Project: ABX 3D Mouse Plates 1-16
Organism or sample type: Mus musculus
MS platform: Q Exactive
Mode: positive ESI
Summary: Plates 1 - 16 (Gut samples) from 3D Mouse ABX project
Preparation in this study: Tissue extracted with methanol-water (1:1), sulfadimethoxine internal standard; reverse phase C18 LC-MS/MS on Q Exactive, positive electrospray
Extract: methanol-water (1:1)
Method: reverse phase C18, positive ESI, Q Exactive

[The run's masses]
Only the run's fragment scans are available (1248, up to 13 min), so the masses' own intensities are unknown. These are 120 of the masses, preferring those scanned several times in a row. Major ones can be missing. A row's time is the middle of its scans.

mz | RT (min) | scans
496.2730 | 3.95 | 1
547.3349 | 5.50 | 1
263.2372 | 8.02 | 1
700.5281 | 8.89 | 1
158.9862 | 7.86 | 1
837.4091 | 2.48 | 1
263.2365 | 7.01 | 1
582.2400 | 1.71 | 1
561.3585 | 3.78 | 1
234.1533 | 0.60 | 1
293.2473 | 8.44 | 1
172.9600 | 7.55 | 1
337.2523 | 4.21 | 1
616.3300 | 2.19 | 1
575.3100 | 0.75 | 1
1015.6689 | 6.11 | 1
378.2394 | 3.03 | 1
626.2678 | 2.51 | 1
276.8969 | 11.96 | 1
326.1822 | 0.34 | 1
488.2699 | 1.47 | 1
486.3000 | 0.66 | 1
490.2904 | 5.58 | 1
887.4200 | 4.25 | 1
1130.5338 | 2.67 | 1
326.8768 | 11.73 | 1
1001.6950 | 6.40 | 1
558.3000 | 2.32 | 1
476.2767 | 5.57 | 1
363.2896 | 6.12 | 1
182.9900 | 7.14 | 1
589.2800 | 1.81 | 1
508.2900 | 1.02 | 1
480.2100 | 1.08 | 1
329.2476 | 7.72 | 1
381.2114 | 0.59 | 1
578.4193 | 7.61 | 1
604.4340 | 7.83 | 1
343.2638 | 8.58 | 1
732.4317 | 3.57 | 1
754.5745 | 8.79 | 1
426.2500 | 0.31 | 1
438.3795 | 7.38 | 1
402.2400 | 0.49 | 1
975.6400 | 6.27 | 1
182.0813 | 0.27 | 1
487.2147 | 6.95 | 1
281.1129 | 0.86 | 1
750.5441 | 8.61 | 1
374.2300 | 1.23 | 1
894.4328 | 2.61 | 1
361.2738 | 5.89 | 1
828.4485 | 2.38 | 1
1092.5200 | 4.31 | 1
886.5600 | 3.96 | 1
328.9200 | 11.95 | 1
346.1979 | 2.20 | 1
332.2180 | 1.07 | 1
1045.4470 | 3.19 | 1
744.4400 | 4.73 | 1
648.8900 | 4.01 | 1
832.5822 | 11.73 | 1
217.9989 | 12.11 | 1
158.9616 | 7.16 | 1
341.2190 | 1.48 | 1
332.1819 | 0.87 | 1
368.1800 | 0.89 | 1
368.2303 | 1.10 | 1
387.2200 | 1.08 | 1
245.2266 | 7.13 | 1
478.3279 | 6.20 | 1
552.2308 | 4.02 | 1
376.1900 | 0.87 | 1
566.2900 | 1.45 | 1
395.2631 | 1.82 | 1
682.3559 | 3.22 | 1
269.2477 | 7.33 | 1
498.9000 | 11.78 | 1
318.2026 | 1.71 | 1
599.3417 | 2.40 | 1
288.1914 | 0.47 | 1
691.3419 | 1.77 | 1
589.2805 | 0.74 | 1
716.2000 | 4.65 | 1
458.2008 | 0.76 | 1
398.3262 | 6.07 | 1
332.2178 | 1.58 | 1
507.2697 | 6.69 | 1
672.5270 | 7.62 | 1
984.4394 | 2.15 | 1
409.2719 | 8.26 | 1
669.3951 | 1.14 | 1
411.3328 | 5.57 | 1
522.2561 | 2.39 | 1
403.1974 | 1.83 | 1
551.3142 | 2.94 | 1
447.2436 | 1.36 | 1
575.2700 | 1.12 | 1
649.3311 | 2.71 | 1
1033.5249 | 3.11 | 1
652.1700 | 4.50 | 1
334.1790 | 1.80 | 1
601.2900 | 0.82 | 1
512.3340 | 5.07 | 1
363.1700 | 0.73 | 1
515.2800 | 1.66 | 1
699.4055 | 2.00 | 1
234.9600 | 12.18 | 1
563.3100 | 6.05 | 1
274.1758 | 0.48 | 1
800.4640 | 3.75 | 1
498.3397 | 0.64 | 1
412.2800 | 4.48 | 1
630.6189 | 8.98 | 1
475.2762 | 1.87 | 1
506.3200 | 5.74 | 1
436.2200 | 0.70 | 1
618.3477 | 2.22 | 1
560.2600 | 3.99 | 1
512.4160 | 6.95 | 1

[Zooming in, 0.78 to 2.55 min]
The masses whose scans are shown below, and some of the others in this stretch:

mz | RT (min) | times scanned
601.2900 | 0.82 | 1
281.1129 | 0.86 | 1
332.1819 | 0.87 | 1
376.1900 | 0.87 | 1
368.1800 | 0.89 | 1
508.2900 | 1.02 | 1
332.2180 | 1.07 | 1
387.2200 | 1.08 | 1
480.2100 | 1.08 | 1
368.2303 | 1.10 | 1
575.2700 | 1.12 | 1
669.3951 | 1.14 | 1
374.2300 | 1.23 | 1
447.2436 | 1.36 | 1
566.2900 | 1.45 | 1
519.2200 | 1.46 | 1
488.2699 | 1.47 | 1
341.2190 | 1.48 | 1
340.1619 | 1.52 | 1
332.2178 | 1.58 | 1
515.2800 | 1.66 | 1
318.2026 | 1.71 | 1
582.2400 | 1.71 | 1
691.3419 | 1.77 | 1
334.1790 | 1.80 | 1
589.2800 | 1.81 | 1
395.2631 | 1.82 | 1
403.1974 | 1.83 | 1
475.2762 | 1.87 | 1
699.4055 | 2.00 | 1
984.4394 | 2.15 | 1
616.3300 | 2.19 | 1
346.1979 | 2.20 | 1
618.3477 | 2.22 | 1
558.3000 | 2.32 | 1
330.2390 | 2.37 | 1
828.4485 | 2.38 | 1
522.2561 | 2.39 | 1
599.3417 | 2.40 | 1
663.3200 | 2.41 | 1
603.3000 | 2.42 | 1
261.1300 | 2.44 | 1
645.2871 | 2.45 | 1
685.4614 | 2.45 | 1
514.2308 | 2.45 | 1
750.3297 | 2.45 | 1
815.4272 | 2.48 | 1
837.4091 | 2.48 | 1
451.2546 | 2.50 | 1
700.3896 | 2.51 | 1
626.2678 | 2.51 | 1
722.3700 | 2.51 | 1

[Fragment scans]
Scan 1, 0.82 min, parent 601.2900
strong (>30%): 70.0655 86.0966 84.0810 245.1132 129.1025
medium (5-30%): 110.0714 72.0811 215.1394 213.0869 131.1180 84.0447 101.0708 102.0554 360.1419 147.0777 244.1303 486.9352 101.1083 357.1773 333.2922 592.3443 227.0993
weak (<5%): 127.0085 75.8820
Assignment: Small ions: 131.1180 C6H15N2O+, 110.0714 C5H8N3+, 102.0554 C4H8NO2+, 101.0708 C4H9N2O+, 86.0966 C5H12N+, 84.0810 C5H10N+, 84.0447 C4H6NO+, 72.0811 C4H10N+, 70.0655 C4H8N+. No formula scored well. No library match.

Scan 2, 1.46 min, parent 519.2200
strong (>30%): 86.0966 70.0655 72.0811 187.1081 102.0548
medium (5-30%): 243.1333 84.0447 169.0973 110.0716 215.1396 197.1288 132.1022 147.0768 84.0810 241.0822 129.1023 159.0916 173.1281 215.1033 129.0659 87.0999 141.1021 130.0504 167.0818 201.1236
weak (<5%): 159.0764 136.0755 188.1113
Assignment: Small ions: 169.0973 C8H13N2O2+, 167.0818 C8H11N2O2+, 159.0916 C10H11N2+, 147.0768 C5H11N2O3+, 132.1022 C6H14NO2+, 130.0504 C5H8NO3+, 129.0659 C5H9N2O2+, 110.0716 C5H8N3+, 102.0548 C4H8NO2+, 86.0966 C5H12N+, 84.0810 C5H10N+, 84.0447 C4H6NO+, 72.0811 C4H10N+, 70.0655 C4H8N+. Tentative formulas, best first: C22H35N2O12+, score 0.11. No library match.

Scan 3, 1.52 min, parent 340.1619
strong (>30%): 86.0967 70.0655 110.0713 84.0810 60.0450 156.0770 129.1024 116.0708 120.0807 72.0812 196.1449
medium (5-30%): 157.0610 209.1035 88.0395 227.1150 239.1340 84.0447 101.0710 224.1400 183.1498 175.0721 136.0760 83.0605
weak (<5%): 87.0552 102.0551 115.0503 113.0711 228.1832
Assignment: Small ions: 157.0610 C6H9N2O3+, 156.0770 C6H10N3O2+, 136.0760 C8H10NO+, 120.0807 C8H10N+, 116.0708 C5H10NO2+, 110.0713 C5H8N3+, 101.0710 C4H9N2O+, 88.0395 C3H6NO2+, 86.0967 C5H12N+, 84.0810 C5H10N+, 84.0447 C4H6NO+, 83.0605 C4H7N2+, 72.0812 C4H10N+, 70.0655 C4H8N+, 60.0450 C2H6NO+. Tentative formulas, best first: C14H22N5O5+, score 0.44. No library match.

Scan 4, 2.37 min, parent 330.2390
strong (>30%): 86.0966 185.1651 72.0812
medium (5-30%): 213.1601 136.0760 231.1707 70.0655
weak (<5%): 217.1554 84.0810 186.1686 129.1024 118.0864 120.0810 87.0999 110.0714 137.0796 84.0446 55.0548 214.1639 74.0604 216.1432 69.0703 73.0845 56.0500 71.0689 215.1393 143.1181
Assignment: Ion C16H32N3O4+, likely [M+H]+ of C16H31N3O4; structure open. (p = 1.00). Likely class: Polypeptides.
Possible structures for C16H31N3O4 [M+H]+ (probability): Leu-Val-Val, CC(C)CC(N)C(=O)NC(C(=O)NC(C(=O)O)C(C)C)C(C)C, p=0.11; Ile-Val-Val, CCC(C)C(N)C(=O)NC(C(=O)NC(C(=O)O)C(C)C)C(C)C, p=0.05; Val-Ile-Val, CCC(C)C(NC(=O)C(N)C(C)C)C(=O)NC(C(=O)O)C(C)C, p=0.05; Val-Leu-Val, CC(C)CC(NC(=O)C(N)C(C)C)C(=O)NC(C(=O)O)C(C)C, p=0.03; something else, p=0.76
Fragment ions: 70.0655: C4H8N+; 72.0812: C4H10N+; 86.0966: C5H12N+; 136.0760: C8H10NO+; 185.1651: C10H21N2O+; 213.1601: C11H21N2O2+; 217.1554: C10H21N2O3+; 231.1707: C11H23N2O3+

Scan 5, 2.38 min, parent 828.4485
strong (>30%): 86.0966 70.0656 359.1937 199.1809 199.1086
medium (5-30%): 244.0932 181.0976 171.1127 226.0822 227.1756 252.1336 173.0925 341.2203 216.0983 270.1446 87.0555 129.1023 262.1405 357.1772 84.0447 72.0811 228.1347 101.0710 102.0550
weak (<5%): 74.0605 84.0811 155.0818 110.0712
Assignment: Ion C36H62N9O13+, likely [M+H]+ of C36H61N9O13; structure open. (p = 0.71).
Fragment ions: 70.0656: C4H8N+; 72.0811: C4H10N+; 74.0605: C3H8NO+; 84.0447: C4H6NO+; 84.0811: C5H10N+; 86.0966: C5H12N+; 87.0555: C3H7N2O+; 101.0710: C4H9N2O+; 102.0550: C4H8NO2+; 110.0712: C5H8N3+; 155.0818: C7H11N2O2+; 171.1127: C8H15N2O2+; 173.0925: C7H13N2O3+; 181.0976: C9H13N2O2+; 199.1086: C9H15N2O3+; 199.1809: C11H23N2O+; 216.0983: C8H14N3O4+; 226.0822: C9H12N3O4+; 227.1756: C12H23N2O2+; 228.1347: C10H18N3O3+; 244.0932: C9H14N3O5+; 270.1446: C12H20N3O4+

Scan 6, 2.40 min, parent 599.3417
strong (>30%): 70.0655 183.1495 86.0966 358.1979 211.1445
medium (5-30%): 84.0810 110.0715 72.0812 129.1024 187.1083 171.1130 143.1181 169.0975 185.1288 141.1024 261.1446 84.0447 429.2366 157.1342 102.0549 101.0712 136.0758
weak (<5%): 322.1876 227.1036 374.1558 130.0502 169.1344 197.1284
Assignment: Best ion formula, uncertain: C27H47N6O9+. (p = 0.67).
Fragment ions: 70.0655: C4H8N+; 72.0812: C4H10N+; 84.0447: C4H6NO+; 84.0810: C5H10N+; 86.0966: C5H12N+; 101.0712: C4H9N2O+; 102.0549: C4H8NO2+; 110.0715: C5H8N3+; 130.0502: C5H8NO3+; 136.0758: C8H10NO+; 141.1024: C7H13N2O+; 143.1181: C7H15N2O+; 157.1342: C8H17N2O+; 169.0975: C8H13N2O2+; 169.1344: C9H17N2O+; 171.1130: C8H15N2O2+; 183.1495: C10H19N2O+; 185.1288: C9H17N2O2+; 187.1083: C8H15N2O3+; 197.1284: C10H17N2O2+; 211.1445: C11H19N2O2+; 261.1446: C11H21N2O5+; 358.1979: C16H28N3O6+; 374.1558: C15H24N3O8+

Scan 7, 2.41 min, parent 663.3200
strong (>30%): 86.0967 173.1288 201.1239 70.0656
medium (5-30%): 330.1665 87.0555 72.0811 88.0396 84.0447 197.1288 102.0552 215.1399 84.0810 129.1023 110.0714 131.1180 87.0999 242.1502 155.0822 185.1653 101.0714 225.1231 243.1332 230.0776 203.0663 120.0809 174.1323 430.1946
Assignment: Ion C27H47N6O13+, likely [M+H]+ of C27H46N6O13; structure open. (p = 0.85).
Fragment ions: 70.0656: C4H8N+; 72.0811: C4H10N+; 84.0447: C4H6NO+; 84.0810: C5H10N+; 86.0967: C5H12N+; 87.0555: C3H7N2O+; 88.0396: C3H6NO2+; 101.0714: C4H9N2O+; 102.0552: C4H8NO2+; 110.0714: C5H8N3+; 120.0809: C8H10N+; 131.1180: C6H15N2O+; 155.0822: C7H11N2O2+; 173.1288: C8H17N2O2+; 185.1653: C10H21N2O+; 197.1288: C10H17N2O2+; 201.1239: C9H17N2O3+; 203.0663: C7H11N2O5+; 215.1399: C10H19N2O3+; 225.1231: C11H17N2O3+; 230.0776: C8H12N3O5+; 242.1502: C11H20N3O3+; 330.1665: C14H24N3O6+; 430.1946: C17H28N5O8+

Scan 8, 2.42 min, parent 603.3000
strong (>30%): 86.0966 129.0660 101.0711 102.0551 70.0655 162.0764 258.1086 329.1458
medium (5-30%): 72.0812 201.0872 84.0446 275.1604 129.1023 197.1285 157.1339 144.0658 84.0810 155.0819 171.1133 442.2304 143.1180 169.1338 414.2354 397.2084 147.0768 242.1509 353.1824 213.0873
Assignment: Small ions: 171.1133 C8H15N2O2+, 169.1338 C9H17N2O+, 162.0764 C6H12NO4+, 157.1339 C8H17N2O+, 155.0819 C7H11N2O2+, 147.0768 C5H11N2O3+, 144.0658 C6H10NO3+, 143.1180 C7H15N2O+, 129.0660 C5H9N2O2+, 102.0551 C4H8NO2+, 101.0711 C4H9N2O+, 86.0966 C5H12N+, 84.0810 C5H10N+, 84.0446 C4H6NO+, 72.0812 C4H10N+, 70.0655 C4H8N+. No formula scored well. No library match.

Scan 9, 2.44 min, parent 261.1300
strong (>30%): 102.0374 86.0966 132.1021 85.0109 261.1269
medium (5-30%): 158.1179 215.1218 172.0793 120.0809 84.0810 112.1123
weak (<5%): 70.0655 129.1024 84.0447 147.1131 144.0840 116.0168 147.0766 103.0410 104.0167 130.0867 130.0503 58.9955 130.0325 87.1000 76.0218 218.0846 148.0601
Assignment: No formula scored well. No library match.

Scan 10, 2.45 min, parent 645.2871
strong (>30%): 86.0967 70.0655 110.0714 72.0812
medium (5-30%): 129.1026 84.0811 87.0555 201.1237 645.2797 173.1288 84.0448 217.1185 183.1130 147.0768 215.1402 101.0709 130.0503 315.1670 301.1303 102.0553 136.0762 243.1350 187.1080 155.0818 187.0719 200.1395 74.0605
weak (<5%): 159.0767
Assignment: Ion C28H42N6NaO10+, likely [M+Na]+ of C28H42N6O10; structure open. This ion alone may not settle the call. (p = 0.78).
Fragment ions: 70.0655: C4H8N+; 72.0812: C4H10N+; 74.0605: C3H8NO+; 84.0448: C4H6NO+; 84.0811: C5H10N+; 86.0967: C5H12N+; 87.0555: C3H7N2O+; 101.0709: C4H9N2O+; 102.0553: C4H8NO2+; 110.0714: C5H8N3+; 130.0503: C5H8NO3+; 136.0762: C8H10NO+; 147.0768: C5H11N2O3+; 155.0818: C7H11N2O2+; 159.0767: C6H11N2O3+; 173.1288: C8H17N2O2+; 183.1130: C9H15N2O2+; 187.0719: C7H11N2O4+; 187.1080: C8H15N2O3+; 200.1395: C9H18N3O2+; 201.1237: C9H17N2O3+; 645.2797: C28H42N6NaO10+ (precursor)

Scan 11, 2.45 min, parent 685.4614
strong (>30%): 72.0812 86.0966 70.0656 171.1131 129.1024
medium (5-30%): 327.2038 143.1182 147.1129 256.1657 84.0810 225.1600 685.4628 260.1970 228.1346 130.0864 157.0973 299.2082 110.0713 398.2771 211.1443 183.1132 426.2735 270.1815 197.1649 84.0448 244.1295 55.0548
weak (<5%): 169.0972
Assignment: Ion C32H61N8O8+, likely [M+H]+ of C32H60N8O8; structure open. (p = 0.82).
Fragment ions: 55.0548: C4H7+; 70.0656: C4H8N+; 72.0812: C4H10N+; 84.0448: C4H6NO+; 84.0810: C5H10N+; 86.0966: C5H12N+; 110.0713: C5H8N3+; 130.0864: C6H12NO2+; 143.1182: C7H15N2O+; 147.1129: C6H15N2O2+; 157.0973: C7H13N2O2+; 169.0972: C8H13N2O2+; 171.1131: C8H15N2O2+; 183.1132: C9H15N2O2+; 197.1649: C11H21N2O+; 211.1443: C11H19N2O2+; 225.1600: C12H21N2O2+; 228.1346: C10H18N3O3+; 244.1295: C10H18N3O4+; 256.1657: C12H22N3O3+; 260.1970: C12H26N3O3+; 270.1815: C13H24N3O3+; 299.2082: C14H27N4O3+; 685.4628: C32H61N8O8+ (precursor)

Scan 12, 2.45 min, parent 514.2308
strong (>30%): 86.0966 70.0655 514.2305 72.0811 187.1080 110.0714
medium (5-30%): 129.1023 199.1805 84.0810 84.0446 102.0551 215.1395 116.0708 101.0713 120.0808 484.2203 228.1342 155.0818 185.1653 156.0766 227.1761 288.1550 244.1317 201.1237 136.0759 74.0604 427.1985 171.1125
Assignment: Small ions: 156.0766 C6H10N3O2+, 155.0818 C7H11N2O2+, 136.0759 C8H10NO+, 120.0808 C8H10N+, 116.0708 C5H10NO2+, 110.0714 C5H8N3+, 102.0551 C4H8NO2+, 101.0713 C4H9N2O+, 86.0966 C5H12N+, 84.0810 C5H10N+, 84.0446 C4H6NO+, 74.0604 C3H8NO+, 72.0811 C4H10N+, 70.0655 C4H8N+. No formula scored well. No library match.

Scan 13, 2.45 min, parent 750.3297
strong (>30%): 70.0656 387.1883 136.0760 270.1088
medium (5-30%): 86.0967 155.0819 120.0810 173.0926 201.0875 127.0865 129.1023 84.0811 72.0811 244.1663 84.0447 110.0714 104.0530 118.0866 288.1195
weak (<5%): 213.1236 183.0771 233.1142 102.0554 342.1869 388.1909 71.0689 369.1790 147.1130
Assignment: Best ion formula, uncertain: C31H49N7NaO13+. This ion alone may not settle the call. (p = 0.56).
Fragment ions: 70.0656: C4H8N+; 72.0811: C4H10N+; 84.0447: C4H6NO+; 84.0811: C5H10N+; 86.0967: C5H12N+; 102.0554: C4H8NO2+; 110.0714: C5H8N3+; 118.0866: C5H12NO2+; 120.0810: C8H10N+; 127.0865: C6H11N2O+; 136.0760: C8H10NO+; 155.0819: C7H11N2O2+; 173.0926: C7H13N2O3+; 183.0771: C8H11N2O3+; 201.0875: C8H13N2O4+; 213.1236: C10H17N2O3+; 244.1663: C11H22N3O3+

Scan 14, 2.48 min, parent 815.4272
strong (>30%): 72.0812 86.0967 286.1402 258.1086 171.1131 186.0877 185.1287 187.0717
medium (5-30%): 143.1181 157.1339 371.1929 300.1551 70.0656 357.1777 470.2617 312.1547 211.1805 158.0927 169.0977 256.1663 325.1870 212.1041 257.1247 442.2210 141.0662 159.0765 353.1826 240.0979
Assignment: Small ions: 171.1131 C8H15N2O2+, 169.0977 C8H13N2O2+, 159.0765 C6H11N2O3+, 158.0927 C6H12N3O2+, 157.1339 C8H17N2O+, 143.1181 C7H15N2O+, 141.0662 C6H9N2O2+, 86.0967 C5H12N+, 72.0812 C4H10N+, 70.0656 C4H8N+. No formula scored well. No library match.

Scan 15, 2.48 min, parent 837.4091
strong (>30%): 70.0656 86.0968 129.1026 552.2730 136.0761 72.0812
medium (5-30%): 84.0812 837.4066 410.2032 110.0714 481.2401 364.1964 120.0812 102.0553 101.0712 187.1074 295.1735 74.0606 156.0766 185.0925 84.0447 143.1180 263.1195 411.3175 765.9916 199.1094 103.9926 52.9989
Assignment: Small ions: 156.0766 C6H10N3O2+, 143.1180 C7H15N2O+, 136.0761 C8H10NO+, 120.0812 C8H10N+, 110.0714 C5H8N3+, 102.0553 C4H8NO2+, 101.0712 C4H9N2O+, 86.0968 C5H12N+, 84.0812 C5H10N+, 84.0447 C4H6NO+, 74.0606 C3H8NO+, 72.0812 C4H10N+, 70.0656 C4H8N+. No formula scored well. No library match.

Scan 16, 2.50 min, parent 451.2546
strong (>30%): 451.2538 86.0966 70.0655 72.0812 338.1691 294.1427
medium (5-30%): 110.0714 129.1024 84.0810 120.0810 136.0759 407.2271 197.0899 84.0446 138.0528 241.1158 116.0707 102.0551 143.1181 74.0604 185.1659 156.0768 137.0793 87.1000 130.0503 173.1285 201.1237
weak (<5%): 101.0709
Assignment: Best ion formula, uncertain: C20H36N4NaO6+. (p = 0.69).
Fragment ions: 70.0655: C4H8N+; 72.0812: C4H10N+; 74.0604: C3H8NO+; 84.0446: C4H6NO+; 84.0810: C5H10N+; 86.0966: C5H12N+; 101.0709: C4H9N2O+; 102.0551: C4H8NO2+; 110.0714: C5H8N3+; 116.0707: C5H10NO2+; 120.0810: C8H10N+; 130.0503: C5H8NO3+; 136.0759: C8H10NO+; 138.0528: C5H9NNaO2+; 143.1181: C7H15N2O+; 156.0768: C6H10N3O2+; 173.1285: C8H17N2O2+; 185.1659: C10H21N2O+; 197.0899: C7H14N2NaO3+; 201.1237: C9H17N2O3+; 241.1158: C9H18N2NaO4+; 294.1427: C12H21N3NaO4+; 338.1691: C14H25N3NaO5+; 407.2271: C18H32N4NaO5+; 451.2538: C20H36N4NaO6+ (precursor)

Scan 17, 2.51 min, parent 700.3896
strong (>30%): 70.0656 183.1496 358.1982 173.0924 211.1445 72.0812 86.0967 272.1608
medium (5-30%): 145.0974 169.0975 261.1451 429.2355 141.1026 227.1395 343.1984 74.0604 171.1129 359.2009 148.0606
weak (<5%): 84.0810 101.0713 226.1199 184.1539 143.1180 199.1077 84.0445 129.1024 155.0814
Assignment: Ion C31H54N7O11+, likely [M+H]+ of C31H53N7O11; structure open. (p = 0.79).
Possible structures for C31H53N7O11 [M+H]+ (probability): CC(C)CC(NC(=O)C1CCCN1C(=O)C(C)NC(=O)C(NC(=O)C(C)NC(=O)C(N)C(C)O)C(C)C)C(=O)NC(CCC(=O)O)C(=O)O (in silico), p=0.13; something else, p=0.87
Fragment ions: 70.0656: C4H8N+; 72.0812: C4H10N+; 74.0604: C3H8NO+; 84.0445: C4H6NO+; 84.0810: C5H10N+; 86.0967: C5H12N+; 101.0713: C4H9N2O+; 141.1026: C7H13N2O+; 143.1180: C7H15N2O+; 145.0974: C6H13N2O2+; 148.0606: C5H10NO4+; 169.0975: C8H13N2O2+; 171.1129: C8H15N2O2+; 173.0924: C7H13N2O3+; 183.1496: C10H19N2O+; 199.1077: C9H15N2O3+; 211.1445: C11H19N2O2+; 227.1395: C11H19N2O3+; 272.1608: C12H22N3O4+; 343.1984: C15H27N4O5+

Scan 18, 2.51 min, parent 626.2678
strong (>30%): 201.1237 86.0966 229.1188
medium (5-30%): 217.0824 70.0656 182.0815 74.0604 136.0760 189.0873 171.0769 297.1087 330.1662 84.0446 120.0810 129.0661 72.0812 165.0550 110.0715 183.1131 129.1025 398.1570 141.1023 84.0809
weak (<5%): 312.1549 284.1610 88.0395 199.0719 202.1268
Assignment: [M+H]+ of C27H39N5O12; a weak lead is CC(C)CC(NC(=O)C(N)CC(=O)O)C(=O)NC(C(=O)NC(CC(=O)O)C(=O)NC(Cc1ccc(O)cc1)C(=O)O)C(C)O or something close to it. (p = 0.52). Likely class: Polypeptides.
Fragment ions: 70.0656: C4H8N+; 72.0812: C4H10N+; 74.0604: C3H8NO+; 84.0446: C4H6NO+; 84.0809: C5H10N+; 86.0966: C5H12N+; 88.0395: C3H6NO2+; 110.0715: C5H8N3+; 120.0810: C8H10N+; 129.0661: C5H9N2O2+; 136.0760: C8H10NO+; 141.1023: C7H13N2O+; 165.0550: C9H9O3+; 171.0769: C7H11N2O3+; 182.0815: C9H12NO3+; 183.1131: C9H15N2O2+; 189.0873: C7H13N2O4+; 199.0719: C8H11N2O4+; 201.1237: C9H17N2O3+; 217.0824: C8H13N2O5+; 229.1188: C10H17N2O4+; 284.1610: C13H22N3O4+; 297.1087: C13H17N2O6+; 312.1549: C14H22N3O5+; 330.1662: C14H24N3O6+; 398.1570: C17H24N3O8+

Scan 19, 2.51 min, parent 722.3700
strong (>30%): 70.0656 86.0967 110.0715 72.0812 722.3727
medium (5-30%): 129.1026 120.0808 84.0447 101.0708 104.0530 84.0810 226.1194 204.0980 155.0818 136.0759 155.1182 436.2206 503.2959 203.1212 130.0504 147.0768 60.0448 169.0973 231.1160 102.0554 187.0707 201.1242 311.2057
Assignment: Comes out with scan 17, and the two masses fit one molecule, C31H53N7O11, as [M+H]+ there and [M+Na]+ here. That would make the ion C31H53N7NaO11+.
Fragment ions: 60.0448: C2H6NO+; 70.0656: C4H8N+; 72.0812: C4H10N+; 84.0447: C4H6NO+; 84.0810: C5H10N+; 86.0967: C5H12N+; 101.0708: C4H9N2O+; 102.0554: C4H8NO2+; 110.0715: C5H8N3+; 120.0808: C8H10N+; 130.0504: C5H8NO3+; 136.0759: C8H10NO+; 147.0768: C5H11N2O3+; 155.0818: C7H11N2O2+; 155.1182: C8H15N2O+; 169.0973: C8H13N2O2+; 201.1242: C9H17N2O3+; 226.1194: C10H16N3O3+; 722.3727: C31H53N7NaO11+ (precursor)

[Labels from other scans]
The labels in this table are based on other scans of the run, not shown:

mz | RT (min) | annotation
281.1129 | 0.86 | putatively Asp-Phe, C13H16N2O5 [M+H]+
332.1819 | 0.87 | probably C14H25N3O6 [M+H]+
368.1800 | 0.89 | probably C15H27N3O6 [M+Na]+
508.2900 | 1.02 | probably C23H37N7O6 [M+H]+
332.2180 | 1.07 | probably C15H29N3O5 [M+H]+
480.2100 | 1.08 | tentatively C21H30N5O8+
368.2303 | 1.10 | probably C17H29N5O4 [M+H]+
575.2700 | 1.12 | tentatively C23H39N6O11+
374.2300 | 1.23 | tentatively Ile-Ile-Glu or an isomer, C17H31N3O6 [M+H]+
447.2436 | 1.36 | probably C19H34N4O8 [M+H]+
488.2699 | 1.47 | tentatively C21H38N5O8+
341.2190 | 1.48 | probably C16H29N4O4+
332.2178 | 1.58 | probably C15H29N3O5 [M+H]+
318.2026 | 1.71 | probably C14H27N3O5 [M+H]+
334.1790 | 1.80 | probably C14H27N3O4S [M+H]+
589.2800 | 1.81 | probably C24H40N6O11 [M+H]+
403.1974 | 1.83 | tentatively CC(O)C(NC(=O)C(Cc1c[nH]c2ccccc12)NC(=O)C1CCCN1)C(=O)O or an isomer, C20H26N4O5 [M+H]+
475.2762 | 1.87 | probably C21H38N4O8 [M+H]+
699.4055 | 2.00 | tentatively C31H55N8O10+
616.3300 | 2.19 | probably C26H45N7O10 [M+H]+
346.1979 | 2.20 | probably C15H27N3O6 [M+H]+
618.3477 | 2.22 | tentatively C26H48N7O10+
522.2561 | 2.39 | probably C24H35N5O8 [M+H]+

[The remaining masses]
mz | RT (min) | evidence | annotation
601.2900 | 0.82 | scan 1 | not assigned
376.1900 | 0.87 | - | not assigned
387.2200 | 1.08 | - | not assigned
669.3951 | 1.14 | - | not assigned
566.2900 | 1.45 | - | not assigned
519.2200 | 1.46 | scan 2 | not assigned
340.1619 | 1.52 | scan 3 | not assigned
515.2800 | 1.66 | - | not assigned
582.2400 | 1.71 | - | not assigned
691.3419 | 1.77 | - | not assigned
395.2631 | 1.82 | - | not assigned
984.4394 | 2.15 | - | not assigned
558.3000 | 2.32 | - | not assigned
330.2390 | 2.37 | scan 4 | probably C16H31N3O4 [M+H]+
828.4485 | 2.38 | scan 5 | probably C36H61N9O13 [M+H]+
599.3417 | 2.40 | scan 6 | tentatively C27H47N6O9+
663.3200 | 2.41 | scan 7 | probably C27H46N6O13 [M+H]+
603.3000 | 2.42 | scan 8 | not assigned
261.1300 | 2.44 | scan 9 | not assigned
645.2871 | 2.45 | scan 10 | probably C28H42N6O10 [M+Na]+
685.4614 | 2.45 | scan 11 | probably C32H60N8O8 [M+H]+
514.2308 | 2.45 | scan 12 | not assigned
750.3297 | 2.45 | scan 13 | tentatively C31H49N7NaO13+
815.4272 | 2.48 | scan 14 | not assigned
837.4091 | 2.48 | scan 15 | not assigned
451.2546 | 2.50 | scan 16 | tentatively C20H36N4NaO6+
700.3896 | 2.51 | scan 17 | probably C31H53N7O11 [M+H]+
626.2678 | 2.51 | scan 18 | tentatively CC(C)CC(NC(=O)C(N)CC(=O)O)C(=O)NC(C(=O)NC(CC(=O)O)C(=O)NC(Cc1ccc(O)cc1)C(=O)O)C(C)O or an isomer, C27H39N5O12 [M+H]+
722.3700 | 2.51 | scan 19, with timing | probably [M+Na]+ of the molecule that gives 700.3896 (C31H53N7O11)

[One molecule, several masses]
- At 2.51 min, 2 masses probably come from one molecule, C31H53N7O11: 700.3896 [M+H]+ and 722.3700 [M+Na]+.